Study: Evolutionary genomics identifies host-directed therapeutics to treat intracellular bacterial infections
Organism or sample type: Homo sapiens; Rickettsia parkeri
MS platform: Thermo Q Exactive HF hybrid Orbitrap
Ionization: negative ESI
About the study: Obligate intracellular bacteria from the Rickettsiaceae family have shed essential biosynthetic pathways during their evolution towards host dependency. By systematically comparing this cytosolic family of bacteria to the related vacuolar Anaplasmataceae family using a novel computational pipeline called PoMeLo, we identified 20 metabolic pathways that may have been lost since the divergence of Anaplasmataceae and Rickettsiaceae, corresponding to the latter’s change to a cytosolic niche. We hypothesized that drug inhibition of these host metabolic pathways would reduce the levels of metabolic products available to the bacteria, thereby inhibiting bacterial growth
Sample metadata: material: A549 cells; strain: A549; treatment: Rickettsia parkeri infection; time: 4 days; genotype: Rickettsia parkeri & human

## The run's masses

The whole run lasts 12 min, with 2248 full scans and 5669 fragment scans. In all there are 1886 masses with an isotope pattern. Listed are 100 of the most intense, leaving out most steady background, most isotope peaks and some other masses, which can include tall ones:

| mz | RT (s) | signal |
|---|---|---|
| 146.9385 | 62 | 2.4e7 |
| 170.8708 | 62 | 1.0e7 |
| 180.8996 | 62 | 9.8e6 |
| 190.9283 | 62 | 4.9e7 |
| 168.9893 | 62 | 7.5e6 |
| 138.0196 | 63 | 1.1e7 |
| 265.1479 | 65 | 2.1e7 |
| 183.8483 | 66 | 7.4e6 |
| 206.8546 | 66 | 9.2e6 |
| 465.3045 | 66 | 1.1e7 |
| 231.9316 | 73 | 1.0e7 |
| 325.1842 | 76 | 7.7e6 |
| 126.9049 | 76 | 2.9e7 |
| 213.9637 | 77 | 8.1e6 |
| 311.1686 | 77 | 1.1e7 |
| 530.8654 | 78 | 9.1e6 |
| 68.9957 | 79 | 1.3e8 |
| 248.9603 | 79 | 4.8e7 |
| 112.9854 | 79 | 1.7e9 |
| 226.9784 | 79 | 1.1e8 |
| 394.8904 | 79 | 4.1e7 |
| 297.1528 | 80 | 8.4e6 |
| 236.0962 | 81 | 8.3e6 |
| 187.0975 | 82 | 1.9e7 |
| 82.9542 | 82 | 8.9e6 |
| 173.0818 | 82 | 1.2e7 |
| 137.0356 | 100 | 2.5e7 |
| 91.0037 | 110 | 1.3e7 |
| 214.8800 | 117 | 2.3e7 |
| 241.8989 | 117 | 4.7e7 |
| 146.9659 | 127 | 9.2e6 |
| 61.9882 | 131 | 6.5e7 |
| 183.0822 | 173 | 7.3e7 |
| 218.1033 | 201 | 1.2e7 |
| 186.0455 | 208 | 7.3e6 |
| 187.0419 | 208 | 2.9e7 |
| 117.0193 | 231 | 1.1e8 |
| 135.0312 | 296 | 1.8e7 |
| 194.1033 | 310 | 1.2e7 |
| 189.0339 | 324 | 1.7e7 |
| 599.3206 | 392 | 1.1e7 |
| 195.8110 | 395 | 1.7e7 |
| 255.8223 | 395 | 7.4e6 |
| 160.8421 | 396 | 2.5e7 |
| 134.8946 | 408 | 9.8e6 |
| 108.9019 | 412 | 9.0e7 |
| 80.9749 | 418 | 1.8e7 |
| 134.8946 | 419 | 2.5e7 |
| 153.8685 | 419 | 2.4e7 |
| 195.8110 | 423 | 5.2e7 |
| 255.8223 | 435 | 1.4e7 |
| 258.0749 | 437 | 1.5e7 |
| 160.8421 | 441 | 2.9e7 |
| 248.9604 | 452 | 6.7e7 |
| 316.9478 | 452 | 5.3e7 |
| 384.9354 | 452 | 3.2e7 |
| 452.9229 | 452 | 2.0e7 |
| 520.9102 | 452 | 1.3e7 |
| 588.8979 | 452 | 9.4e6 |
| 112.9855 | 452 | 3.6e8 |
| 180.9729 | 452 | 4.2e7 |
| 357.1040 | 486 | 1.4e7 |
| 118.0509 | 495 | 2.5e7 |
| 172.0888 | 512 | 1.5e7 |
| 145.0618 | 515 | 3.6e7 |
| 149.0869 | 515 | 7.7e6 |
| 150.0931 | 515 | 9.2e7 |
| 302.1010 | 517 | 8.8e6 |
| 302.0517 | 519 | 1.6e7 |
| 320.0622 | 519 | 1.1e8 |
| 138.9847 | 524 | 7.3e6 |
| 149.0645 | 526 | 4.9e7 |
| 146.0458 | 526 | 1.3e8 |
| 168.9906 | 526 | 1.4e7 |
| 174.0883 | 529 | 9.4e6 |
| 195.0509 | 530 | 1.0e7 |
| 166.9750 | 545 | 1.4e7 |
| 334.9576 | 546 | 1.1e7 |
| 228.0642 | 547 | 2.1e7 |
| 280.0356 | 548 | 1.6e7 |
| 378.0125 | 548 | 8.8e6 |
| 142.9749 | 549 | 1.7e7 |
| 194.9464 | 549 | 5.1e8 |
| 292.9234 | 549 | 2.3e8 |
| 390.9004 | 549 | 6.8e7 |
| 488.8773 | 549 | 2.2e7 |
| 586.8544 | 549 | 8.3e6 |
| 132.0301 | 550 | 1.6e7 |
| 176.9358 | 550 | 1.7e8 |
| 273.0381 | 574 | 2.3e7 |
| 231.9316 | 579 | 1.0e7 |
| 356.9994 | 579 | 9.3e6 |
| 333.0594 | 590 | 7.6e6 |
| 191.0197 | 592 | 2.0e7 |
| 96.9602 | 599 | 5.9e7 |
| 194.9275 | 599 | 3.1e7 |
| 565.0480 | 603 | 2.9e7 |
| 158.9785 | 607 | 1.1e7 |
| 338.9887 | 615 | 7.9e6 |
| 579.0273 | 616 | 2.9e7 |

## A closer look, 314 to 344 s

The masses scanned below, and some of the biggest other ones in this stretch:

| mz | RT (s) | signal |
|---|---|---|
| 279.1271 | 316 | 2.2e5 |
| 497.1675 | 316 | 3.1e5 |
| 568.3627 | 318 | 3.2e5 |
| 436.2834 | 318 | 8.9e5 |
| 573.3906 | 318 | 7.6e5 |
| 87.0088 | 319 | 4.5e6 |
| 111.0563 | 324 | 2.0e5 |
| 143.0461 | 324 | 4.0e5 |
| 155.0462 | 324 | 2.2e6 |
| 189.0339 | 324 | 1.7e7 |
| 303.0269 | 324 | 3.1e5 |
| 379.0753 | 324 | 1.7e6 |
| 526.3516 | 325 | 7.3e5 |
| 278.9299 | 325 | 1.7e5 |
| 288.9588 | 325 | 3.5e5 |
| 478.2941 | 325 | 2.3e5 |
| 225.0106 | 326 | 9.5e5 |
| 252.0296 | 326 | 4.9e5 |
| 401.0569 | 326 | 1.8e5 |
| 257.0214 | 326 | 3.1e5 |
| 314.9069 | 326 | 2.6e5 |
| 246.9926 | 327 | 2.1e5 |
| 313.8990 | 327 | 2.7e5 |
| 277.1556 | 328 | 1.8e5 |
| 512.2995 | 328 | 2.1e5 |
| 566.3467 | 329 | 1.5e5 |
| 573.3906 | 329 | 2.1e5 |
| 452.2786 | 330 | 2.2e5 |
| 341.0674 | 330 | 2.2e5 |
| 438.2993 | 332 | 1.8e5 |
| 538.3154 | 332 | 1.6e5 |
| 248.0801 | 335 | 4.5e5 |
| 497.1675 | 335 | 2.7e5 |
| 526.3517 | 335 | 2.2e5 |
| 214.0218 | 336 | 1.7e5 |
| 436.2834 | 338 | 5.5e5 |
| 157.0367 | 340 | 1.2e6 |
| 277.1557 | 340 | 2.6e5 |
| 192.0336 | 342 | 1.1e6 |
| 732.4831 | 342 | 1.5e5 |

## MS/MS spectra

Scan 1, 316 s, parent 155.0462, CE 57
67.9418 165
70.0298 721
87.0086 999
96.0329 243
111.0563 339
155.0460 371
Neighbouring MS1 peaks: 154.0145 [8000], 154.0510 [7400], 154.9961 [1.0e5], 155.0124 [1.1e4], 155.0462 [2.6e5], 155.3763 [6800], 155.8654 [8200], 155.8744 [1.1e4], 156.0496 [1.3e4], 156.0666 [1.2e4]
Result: The ion is C6H7N2O3-.
Annotated peaks:
- 155.0460 C6H7N2O3- precursor
- 111.0563 C5H7N2O- (CO2 lost)
- 96.0329 C4H4N2O-•
- 87.0086 C3H3O3- (C3H4N2 lost)
- 70.0298 C3H4NO- (C3H3NO2 lost)

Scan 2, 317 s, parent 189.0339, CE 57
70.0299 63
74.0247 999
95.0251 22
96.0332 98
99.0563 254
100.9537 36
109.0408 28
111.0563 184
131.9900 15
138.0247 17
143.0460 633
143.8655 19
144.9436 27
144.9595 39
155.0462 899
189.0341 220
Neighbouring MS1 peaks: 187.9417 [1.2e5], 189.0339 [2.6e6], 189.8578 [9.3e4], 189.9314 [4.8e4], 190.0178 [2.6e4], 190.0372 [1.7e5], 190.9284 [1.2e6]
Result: The ion is C6H9N2O3S-. Likely class: Carboxylic acids and derivatives.
Annotated peaks:
- 189.0341 C6H9N2O3S- precursor
- 155.0462 C6H7N2O3- (H2S lost)
- 143.0460 C5H7N2O3- (CH2S lost)
- 111.0563 C5H7N2O- (CH2O2S lost)
- 99.0563 C4H7N2O- (C2H2O2S lost)
- 74.0247 C2H4NO2-
- 70.0299 C3H4NO-

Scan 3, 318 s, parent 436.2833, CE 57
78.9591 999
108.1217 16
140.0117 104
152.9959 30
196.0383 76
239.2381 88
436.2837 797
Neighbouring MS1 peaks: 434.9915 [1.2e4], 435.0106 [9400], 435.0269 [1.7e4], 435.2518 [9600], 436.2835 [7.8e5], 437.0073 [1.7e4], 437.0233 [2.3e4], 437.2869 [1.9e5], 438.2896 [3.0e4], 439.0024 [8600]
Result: Ion C21H43NO6P-, likely [M-H]- of C21H44NO6P; structure open.
Annotated peaks:
- 436.2837 C21H43NO6P- precursor
- 239.2381 C16H31O-
- 196.0383 C5H11NO5P-
- 140.0117 C2H7NO4P-
- 78.9591 O3P-

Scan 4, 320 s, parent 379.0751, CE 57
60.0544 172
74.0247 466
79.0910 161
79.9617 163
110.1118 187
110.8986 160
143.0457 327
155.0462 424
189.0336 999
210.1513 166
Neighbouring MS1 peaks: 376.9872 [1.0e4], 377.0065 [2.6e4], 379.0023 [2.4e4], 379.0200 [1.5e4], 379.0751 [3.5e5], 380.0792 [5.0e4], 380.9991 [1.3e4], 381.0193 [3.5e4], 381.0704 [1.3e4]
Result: Elutes with scan 2, and together they fit one molecule, C6H10N2O3S, as [M-H]- there and [2M-H]- here. That would make the ion C12H19N4O6S2-.
Annotated peaks:
- 189.0336 C6H9N2O3S-
- 155.0462 C6H7N2O3-
- 143.0457 C5H7N2O3-
- 74.0247 C2H4NO2-

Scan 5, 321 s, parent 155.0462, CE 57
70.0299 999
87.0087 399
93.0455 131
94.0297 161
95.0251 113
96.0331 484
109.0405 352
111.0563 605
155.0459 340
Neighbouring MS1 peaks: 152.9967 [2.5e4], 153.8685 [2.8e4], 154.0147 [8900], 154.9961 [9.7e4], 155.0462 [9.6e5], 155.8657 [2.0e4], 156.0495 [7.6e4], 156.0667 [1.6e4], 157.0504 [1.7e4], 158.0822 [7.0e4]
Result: Elutes with scan 2, whose fragments include this mass, so it may be a piece formed before the scan. Going by this scan only: The ion is C6H7N2O3-.
Annotated peaks:
- 155.0459 C6H7N2O3- precursor
- 111.0563 C5H7N2O- (CO2 lost)
- 109.0405 C5H5N2O- (CH2O2 lost)
- 96.0331 C4H4N2O-•
- 95.0251 C4H3N2O- (C2H4O2 lost)
- 94.0297 C5H4NO- (CH3NO2 lost)
- 93.0455 C5H5N2- (CH2O3 lost)
- 87.0087 C3H3O3- (C3H4N2 lost)
- 70.0299 C3H4NO- (C3H3NO2 lost)

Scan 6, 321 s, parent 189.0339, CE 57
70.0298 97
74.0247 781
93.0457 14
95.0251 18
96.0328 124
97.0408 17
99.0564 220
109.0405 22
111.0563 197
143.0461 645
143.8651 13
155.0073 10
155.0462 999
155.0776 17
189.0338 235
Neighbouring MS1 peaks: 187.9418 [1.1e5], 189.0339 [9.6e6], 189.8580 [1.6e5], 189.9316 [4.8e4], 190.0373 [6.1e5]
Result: The ion is C6H9N2O3S-. Likely class: Carboxylic acids and derivatives.
Annotated peaks:
- 189.0338 C6H9N2O3S- precursor
- 155.0462 C6H7N2O3- (H2S lost)
- 143.0461 C5H7N2O3- (CH2S lost)
- 111.0563 C5H7N2O- (CH2O2S lost)
- 99.0564 C4H7N2O- (C2H2O2S lost)
- 96.0328 C4H4N2O-•
- 74.0247 C2H4NO2-
- 70.0298 C3H4NO-

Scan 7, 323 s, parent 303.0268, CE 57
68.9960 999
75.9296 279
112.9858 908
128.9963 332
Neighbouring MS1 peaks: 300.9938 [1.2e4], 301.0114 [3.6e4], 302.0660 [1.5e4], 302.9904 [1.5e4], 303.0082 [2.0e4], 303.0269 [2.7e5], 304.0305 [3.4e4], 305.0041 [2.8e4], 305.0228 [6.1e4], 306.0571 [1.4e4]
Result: Elutes with scan 2, and the two masses fit one molecule, C6H10N2O3S, as [M-H]- there and [M+CF3COO]- here. So this ion is probably C8H10F3N2O5S-.
Annotated peaks:
- 68.9960 CF3-

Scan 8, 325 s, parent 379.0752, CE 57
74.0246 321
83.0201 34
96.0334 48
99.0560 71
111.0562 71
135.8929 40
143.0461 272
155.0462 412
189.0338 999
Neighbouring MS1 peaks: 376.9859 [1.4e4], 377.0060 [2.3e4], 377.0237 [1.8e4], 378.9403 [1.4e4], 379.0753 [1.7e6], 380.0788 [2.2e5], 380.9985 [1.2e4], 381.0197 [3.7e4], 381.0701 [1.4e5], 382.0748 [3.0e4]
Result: Comes out with scan 2, and the two masses fit one molecule, C6H10N2O3S, as [M-H]- there and [2M-H]- here. So this ion is probably C12H19N4O6S2-.
Annotated peaks:
- 189.0338 C6H9N2O3S-
- 155.0462 C6H7N2O3-
- 143.0461 C5H7N2O3-
- 111.0562 C5H7N2O-
- 99.0560 C4H7N2O-
- 74.0246 C2H4NO2-

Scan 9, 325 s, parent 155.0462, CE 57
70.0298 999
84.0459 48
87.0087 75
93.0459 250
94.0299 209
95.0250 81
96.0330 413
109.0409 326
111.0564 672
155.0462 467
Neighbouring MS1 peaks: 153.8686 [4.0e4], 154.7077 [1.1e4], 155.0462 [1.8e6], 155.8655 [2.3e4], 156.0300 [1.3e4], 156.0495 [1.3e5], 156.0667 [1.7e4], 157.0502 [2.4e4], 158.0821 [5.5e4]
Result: Elutes with scan 2, which has this ion among its fragments, so it may be a piece formed before the scan. From this scan alone: The ion is C6H7N2O3-.
Annotated peaks:
- 155.0462 C6H7N2O3- precursor
- 111.0564 C5H7N2O- (CO2 lost)
- 109.0409 C5H5N2O- (CH2O2 lost)
- 96.0330 C4H4N2O-•
- 95.0250 C4H3N2O- (C2H4O2 lost)
- 94.0299 C5H4NO- (CH3NO2 lost)
- 93.0459 C5H5N2- (CH2O3 lost)
- 87.0087 C3H3O3- (C3H4N2 lost)
- 84.0459 C4H6NO- (C2HNO2 lost)
- 70.0298 C3H4NO- (C3H3NO2 lost)

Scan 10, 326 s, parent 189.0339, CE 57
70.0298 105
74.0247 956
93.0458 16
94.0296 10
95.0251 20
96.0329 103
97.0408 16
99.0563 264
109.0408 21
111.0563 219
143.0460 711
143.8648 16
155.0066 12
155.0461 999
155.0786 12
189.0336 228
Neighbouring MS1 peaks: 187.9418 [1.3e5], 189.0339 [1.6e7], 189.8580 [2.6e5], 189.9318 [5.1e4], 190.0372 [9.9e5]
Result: The ion is C6H9N2O3S-. Likely class: Carboxylic acids and derivatives.
Annotated peaks:
- 189.0336 C6H9N2O3S- precursor
- 155.0461 C6H7N2O3- (H2S lost)
- 143.0460 C5H7N2O3- (CH2S lost)
- 111.0563 C5H7N2O- (CH2O2S lost)
- 99.0563 C4H7N2O- (C2H2O2S lost)
- 96.0329 C4H4N2O-•
- 74.0247 C2H4NO2-
- 70.0298 C3H4NO-

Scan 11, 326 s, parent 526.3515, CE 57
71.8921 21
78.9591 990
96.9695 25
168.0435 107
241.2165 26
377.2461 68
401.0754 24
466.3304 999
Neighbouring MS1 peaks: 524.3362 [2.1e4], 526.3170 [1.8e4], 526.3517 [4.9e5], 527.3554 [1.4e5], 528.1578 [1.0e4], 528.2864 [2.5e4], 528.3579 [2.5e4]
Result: The ion is C25H53NO8P-. Likely class: Glycerophospholipids.
Annotated peaks:
- 466.3304 C23H49NO6P- (C2H4O2 lost)
- 377.2461 C19H38O5P-
- 168.0435 C4H11NO4P-
- 78.9591 O3P-

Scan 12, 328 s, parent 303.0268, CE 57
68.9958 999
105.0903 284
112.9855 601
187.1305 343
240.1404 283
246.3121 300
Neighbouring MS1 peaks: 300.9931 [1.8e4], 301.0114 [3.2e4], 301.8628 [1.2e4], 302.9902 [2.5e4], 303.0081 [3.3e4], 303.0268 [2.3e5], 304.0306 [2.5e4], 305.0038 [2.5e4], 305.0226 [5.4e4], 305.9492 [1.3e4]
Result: Comes out with scan 2, and together they fit one molecule, C6H10N2O3S, as [M-H]- there and [M+CF3COO]- here. The ion is then C8H10F3N2O5S-.
Annotated peaks:
- 112.9855 C2F3O2-
- 68.9958 CF3-

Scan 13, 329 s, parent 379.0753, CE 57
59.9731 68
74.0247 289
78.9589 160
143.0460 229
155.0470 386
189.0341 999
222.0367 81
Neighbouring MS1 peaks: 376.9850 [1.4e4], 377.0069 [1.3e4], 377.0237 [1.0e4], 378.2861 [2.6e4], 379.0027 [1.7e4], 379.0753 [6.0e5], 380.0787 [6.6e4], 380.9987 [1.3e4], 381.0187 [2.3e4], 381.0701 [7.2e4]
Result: This mass peaks at the same time as that of scan 2, and together they fit one molecule, C6H10N2O3S, as [M-H]- there and [2M-H]- here. The ion is then C12H19N4O6S2-.
Annotated peaks:
- 222.0367 C6H12N3O2S2-
- 189.0341 C6H9N2O3S-
- 155.0470 C6H7N2O3-
- 143.0460 C5H7N2O3-
- 74.0247 C2H4NO2-

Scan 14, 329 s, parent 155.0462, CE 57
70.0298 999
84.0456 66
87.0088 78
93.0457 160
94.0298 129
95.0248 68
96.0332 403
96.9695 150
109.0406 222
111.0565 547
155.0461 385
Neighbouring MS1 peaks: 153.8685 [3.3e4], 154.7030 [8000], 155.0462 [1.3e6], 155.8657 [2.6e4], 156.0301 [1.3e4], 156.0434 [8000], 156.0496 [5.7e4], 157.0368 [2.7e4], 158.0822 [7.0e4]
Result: This mass peaks at the same time as that of scan 2, whose fragments include this mass, so it may be a piece broken off in the ion source. Going by this scan only: The ion is C6H7N2O3-.
Annotated peaks:
- 155.0461 C6H7N2O3- precursor
- 111.0565 C5H7N2O- (CO2 lost)
- 109.0406 C5H5N2O- (CH2O2 lost)
- 96.0332 C4H4N2O-•
- 95.0248 C4H3N2O- (C2H4O2 lost)
- 94.0298 C5H4NO- (CH3NO2 lost)
- 93.0457 C5H5N2- (CH2O3 lost)
- 87.0088 C3H3O3- (C3H4N2 lost)
- 84.0456 C4H6NO- (C2HNO2 lost)
- 70.0298 C3H4NO- (C3H3NO2 lost)

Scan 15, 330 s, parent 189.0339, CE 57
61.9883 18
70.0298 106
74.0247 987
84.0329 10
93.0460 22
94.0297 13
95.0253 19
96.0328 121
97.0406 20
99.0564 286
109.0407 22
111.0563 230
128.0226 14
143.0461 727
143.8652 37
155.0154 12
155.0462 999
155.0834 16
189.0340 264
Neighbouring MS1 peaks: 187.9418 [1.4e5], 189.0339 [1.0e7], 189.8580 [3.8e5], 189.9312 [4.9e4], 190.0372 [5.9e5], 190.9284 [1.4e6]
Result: The ion is C6H9N2O3S-. Likely class: Carboxylic acids and derivatives.
Annotated peaks:
- 189.0340 C6H9N2O3S- precursor
- 155.0462 C6H7N2O3- (H2S lost)
- 143.0461 C5H7N2O3- (CH2S lost)
- 111.0563 C5H7N2O- (CH2O2S lost)
- 99.0564 C4H7N2O- (C2H2O2S lost)
- 96.0328 C4H4N2O-•
- 74.0247 C2H4NO2-
- 70.0298 C3H4NO-

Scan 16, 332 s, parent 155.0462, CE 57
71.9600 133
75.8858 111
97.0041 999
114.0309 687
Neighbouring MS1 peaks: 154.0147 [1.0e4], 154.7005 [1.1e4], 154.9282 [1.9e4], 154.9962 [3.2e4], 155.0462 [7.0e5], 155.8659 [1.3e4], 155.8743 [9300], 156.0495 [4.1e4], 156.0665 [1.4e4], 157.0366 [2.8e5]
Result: This mass peaks at the same time as that of scan 2, which has this ion among its fragments, so it may be a piece formed before the scan. Without that clue: The ion is C6H7N2O3-.
Annotated peaks:
- 97.0041 C3HN2O2- (C3H6O lost)

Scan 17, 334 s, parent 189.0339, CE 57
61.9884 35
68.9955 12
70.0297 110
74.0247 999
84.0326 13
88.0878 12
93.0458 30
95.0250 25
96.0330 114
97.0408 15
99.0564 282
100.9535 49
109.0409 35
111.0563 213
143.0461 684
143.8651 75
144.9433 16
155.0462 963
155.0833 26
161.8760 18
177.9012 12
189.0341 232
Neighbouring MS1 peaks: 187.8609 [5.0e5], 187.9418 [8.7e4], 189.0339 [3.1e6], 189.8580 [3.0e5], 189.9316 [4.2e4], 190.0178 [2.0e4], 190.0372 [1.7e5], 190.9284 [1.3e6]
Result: The ion is C6H9N2O3S-. Likely class: Carboxylic acids and derivatives.
Annotated peaks:
- 189.0341 C6H9N2O3S- precursor
- 155.0462 C6H7N2O3- (H2S lost)
- 143.0461 C5H7N2O3- (CH2S lost)
- 111.0563 C5H7N2O- (CH2O2S lost)
- 99.0564 C4H7N2O- (C2H2O2S lost)
- 96.0330 C4H4N2O-•
- 74.0247 C2H4NO2-
- 70.0297 C3H4NO-

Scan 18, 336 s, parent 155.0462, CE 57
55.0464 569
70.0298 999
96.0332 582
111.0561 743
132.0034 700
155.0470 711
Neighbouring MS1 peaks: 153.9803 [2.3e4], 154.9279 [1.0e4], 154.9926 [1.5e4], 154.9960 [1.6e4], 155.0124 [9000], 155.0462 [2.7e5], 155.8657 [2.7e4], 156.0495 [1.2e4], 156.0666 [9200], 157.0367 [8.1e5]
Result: This mass peaks at the same time as that of scan 2, whose fragments include this mass, so it may be a piece broken off in the ion source. Without that clue: The ion is C6H7N2O3-.
Annotated peaks:
- 155.0470 C6H7N2O3- precursor
- 111.0561 C5H7N2O- (CO2 lost)
- 96.0332 C4H4N2O-•
- 70.0298 C3H4NO- (C3H3NO2 lost)

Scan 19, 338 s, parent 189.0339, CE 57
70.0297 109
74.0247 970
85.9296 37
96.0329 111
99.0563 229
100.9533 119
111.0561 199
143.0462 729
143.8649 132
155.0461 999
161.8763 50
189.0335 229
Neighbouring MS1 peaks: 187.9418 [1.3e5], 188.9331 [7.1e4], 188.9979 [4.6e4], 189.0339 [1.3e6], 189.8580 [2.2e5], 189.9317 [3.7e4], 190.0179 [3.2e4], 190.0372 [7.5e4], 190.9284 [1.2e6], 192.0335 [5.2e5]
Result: Ion C6H9N2O3S-, likely [M-H]- of C6H10N2O3S; structure open. Likely class: Carboxylic acids and derivatives.
Annotated peaks:
- 189.0335 C6H9N2O3S- precursor
- 155.0461 C6H7N2O3- (H2S lost)
- 143.0462 C5H7N2O3- (CH2S lost)
- 111.0561 C5H7N2O- (CH2O2S lost)
- 99.0563 C4H7N2O- (C2H2O2S lost)
- 96.0329 C4H4N2O-•
- 74.0247 C2H4NO2-
- 70.0297 C3H4NO-
Possible structures for C6H10N2O3S [M-H]- (probability):
- 2-[[(4R)-1,3-thiazolidine-4-carbonyl]amino]acetic acid, O=C(O)CNC(=O)C1CSCN1 (in silico) (0.23)
- other (0.77)

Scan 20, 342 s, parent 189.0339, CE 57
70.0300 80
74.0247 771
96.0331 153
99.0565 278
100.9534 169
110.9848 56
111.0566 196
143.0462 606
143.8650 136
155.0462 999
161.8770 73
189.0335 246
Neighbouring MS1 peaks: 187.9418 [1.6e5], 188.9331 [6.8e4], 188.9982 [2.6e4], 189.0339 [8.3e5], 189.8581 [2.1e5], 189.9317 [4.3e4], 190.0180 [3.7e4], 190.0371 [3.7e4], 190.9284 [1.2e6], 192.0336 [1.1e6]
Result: Ion C6H9N2O3S-, likely [M-H]- of C6H10N2O3S; structure open. Likely class: Carboxylic acids and derivatives.
Annotated peaks:
- 189.0335 C6H9N2O3S- precursor
- 155.0462 C6H7N2O3- (H2S lost)
- 143.0462 C5H7N2O3- (CH2S lost)
- 111.0566 C5H7N2O- (CH2O2S lost)
- 99.0565 C4H7N2O- (C2H2O2S lost)
- 96.0331 C4H4N2O-•
- 74.0247 C2H4NO2-
- 70.0300 C3H4NO-
Possible structures for C6H10N2O3S [M-H]- (probability):
- 2-[[(4R)-1,3-thiazolidine-4-carbonyl]amino]acetic acid, O=C(O)CNC(=O)C1CSCN1 (in silico) (0.23)
- other (0.77)

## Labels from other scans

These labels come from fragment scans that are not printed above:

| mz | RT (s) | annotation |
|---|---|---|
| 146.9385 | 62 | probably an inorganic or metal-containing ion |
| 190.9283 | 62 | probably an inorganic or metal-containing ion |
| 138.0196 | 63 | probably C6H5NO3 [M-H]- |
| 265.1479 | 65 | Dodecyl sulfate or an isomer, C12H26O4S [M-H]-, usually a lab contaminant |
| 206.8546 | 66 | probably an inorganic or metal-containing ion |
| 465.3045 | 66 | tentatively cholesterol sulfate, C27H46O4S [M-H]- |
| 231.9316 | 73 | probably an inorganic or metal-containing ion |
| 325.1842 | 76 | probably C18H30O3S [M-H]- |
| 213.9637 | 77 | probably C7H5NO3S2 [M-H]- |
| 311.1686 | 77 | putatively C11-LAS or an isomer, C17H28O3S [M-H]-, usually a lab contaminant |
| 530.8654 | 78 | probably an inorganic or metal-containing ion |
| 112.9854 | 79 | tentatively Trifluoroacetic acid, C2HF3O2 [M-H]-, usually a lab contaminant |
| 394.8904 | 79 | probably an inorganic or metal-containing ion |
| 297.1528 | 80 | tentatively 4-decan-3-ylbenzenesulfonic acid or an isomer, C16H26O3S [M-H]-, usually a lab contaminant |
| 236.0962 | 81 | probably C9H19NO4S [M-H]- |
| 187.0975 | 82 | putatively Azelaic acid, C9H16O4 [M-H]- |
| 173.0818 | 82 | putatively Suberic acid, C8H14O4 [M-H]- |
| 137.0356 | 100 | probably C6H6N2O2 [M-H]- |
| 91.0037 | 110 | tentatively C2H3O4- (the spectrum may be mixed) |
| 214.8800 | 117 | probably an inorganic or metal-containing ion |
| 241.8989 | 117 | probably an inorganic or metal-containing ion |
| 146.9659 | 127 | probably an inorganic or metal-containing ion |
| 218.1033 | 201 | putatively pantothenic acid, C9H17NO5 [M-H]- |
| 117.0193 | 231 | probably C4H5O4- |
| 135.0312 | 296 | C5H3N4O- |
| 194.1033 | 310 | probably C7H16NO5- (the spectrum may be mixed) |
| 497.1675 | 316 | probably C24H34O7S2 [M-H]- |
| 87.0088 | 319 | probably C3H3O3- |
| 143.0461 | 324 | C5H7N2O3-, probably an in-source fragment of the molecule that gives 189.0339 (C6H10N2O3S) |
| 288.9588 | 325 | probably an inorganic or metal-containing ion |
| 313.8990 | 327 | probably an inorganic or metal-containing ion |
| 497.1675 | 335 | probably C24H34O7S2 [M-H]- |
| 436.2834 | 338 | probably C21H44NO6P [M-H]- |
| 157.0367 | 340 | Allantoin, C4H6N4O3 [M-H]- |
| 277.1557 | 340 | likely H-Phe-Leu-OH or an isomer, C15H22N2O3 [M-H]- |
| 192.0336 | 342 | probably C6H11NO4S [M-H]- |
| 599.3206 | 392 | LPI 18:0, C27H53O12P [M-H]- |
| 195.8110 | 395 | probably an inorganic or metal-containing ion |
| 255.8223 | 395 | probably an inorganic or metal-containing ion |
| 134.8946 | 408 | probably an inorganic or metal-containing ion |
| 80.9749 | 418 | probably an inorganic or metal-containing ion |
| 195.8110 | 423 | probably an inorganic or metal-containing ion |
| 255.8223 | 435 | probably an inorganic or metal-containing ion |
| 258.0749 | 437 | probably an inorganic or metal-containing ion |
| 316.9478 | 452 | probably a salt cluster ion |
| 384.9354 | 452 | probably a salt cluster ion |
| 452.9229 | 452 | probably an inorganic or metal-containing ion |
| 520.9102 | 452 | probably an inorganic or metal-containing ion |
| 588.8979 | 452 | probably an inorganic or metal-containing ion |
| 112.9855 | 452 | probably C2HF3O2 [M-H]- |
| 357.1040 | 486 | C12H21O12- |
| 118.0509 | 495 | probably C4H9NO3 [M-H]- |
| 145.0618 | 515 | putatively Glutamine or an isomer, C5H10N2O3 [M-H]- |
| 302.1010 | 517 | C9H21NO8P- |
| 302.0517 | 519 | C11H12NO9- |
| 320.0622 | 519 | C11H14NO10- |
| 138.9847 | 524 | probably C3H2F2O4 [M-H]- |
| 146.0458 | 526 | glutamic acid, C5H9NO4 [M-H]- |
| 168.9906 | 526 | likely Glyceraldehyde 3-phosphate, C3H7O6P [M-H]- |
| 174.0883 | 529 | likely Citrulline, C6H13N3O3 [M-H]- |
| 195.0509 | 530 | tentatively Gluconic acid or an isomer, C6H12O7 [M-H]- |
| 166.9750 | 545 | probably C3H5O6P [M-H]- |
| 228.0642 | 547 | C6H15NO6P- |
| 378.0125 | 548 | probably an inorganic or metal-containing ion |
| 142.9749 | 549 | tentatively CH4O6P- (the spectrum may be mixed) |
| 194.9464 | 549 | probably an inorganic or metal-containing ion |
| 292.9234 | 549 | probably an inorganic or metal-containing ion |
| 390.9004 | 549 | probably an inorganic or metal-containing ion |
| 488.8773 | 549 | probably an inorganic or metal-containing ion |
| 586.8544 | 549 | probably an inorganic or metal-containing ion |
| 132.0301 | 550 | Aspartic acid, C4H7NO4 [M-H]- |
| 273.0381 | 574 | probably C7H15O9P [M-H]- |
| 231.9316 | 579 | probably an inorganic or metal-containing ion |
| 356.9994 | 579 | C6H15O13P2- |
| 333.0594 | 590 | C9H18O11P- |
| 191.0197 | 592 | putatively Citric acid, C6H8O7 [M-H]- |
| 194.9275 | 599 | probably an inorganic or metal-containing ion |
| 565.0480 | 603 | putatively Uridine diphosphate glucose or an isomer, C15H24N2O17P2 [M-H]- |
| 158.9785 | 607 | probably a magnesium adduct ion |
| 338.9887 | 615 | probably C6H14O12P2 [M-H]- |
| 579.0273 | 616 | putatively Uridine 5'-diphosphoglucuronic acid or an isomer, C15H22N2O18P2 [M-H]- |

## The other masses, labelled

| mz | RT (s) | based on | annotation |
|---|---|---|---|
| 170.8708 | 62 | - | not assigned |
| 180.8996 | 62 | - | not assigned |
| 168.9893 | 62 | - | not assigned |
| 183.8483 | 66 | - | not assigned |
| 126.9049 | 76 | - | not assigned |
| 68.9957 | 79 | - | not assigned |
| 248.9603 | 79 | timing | probably [2M+Na-2H]- of the molecule that gives 112.9854 (tentatively Trifluoroacetic acid), usually a lab contaminant |
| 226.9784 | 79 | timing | probably [2M-H]- of the molecule that gives 112.9854 (tentatively Trifluoroacetic acid), usually a lab contaminant |
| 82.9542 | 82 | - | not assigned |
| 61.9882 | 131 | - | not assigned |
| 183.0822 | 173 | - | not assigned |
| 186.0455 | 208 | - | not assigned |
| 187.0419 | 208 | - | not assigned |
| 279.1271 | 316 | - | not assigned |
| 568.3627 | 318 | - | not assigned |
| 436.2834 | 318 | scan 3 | probably C21H44NO6P [M-H]- |
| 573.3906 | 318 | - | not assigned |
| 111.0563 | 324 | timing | probably an in-source fragment of the molecule that gives 189.0339 (C6H10N2O3S) |
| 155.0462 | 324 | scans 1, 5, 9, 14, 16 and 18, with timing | C6H7N2O3-, probably an in-source fragment of the molecule that gives 189.0339 (C6H10N2O3S) |
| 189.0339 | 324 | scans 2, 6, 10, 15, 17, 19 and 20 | probably C6H10N2O3S [M-H]- |
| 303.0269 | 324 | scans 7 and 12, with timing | probably [M+CF3COO]- of the molecule that gives 189.0339 (C6H10N2O3S) |
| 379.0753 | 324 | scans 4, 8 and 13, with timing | probably [2M-H]- of the molecule that gives 189.0339 (C6H10N2O3S) |
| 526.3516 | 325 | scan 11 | C25H53NO8P- |
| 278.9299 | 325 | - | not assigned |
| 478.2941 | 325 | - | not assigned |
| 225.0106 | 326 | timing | probably [M+Cl]- of the molecule that gives 189.0339 (C6H10N2O3S) |
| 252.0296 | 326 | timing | probably [M+NO3]- of the molecule that gives 189.0339 (C6H10N2O3S) |
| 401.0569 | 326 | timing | probably [2M+Na-2H]- of the molecule that gives 189.0339 (C6H10N2O3S) |
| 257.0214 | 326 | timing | probably [M-H+HCOONa]- of the molecule that gives 189.0339 (C6H10N2O3S) |
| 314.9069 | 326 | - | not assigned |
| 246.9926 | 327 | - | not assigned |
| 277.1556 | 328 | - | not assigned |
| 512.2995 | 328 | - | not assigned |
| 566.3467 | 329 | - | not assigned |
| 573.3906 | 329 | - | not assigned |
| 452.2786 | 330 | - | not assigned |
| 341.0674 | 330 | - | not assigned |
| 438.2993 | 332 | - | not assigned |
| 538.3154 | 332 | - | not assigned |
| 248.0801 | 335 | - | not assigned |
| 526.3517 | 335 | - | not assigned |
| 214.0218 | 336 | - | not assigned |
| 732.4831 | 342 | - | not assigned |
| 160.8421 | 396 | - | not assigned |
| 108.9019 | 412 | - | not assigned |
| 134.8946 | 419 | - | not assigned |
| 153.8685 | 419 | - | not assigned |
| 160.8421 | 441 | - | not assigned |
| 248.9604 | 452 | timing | probably [2M+Na-2H]- of the molecule that gives 112.9855 (C2HF3O2) |
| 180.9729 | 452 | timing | probably [M-H+HCOONa]- of the molecule that gives 112.9855 (C2HF3O2) |
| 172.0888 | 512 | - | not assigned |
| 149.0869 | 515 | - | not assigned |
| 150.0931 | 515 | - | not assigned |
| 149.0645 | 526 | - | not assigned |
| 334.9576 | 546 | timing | probably [2M-H]- of the molecule that gives 166.9750 (C3H5O6P) |
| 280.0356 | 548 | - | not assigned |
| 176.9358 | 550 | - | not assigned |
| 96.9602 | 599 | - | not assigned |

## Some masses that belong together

- At 79 s, 3 masses probably come from one molecule, tentatively Trifluoroacetic acid (C2HF3O2), usually a lab contaminant: 112.9854 [M-H]-, 226.9784 [2M-H]- and 248.9603 [2M+Na-2H]-.
- At 324 s, 10 masses probably come from one molecule, C6H10N2O3S: 189.0339 [M-H]-, 225.0106 [M+Cl]-, 252.0296 [M+NO3]-, 257.0214 [M-H+HCOONa]-, 303.0269 [M+CF3COO]-, 379.0753 [2M-H]-, 401.0569 [2M+Na-2H]-, 111.0563 fragment, 143.0461 fragment and 155.0462 fragment.
- At 452 s, 3 masses probably come from one molecule, C2HF3O2: 112.9855 [M-H]-, 180.9729 [M-H+HCOONa]- and 248.9604 [2M+Na-2H]-.
- At 545 s, 2 masses probably come from one molecule, C3H5O6P: 166.9750 [M-H]- and 334.9576 [2M-H]-.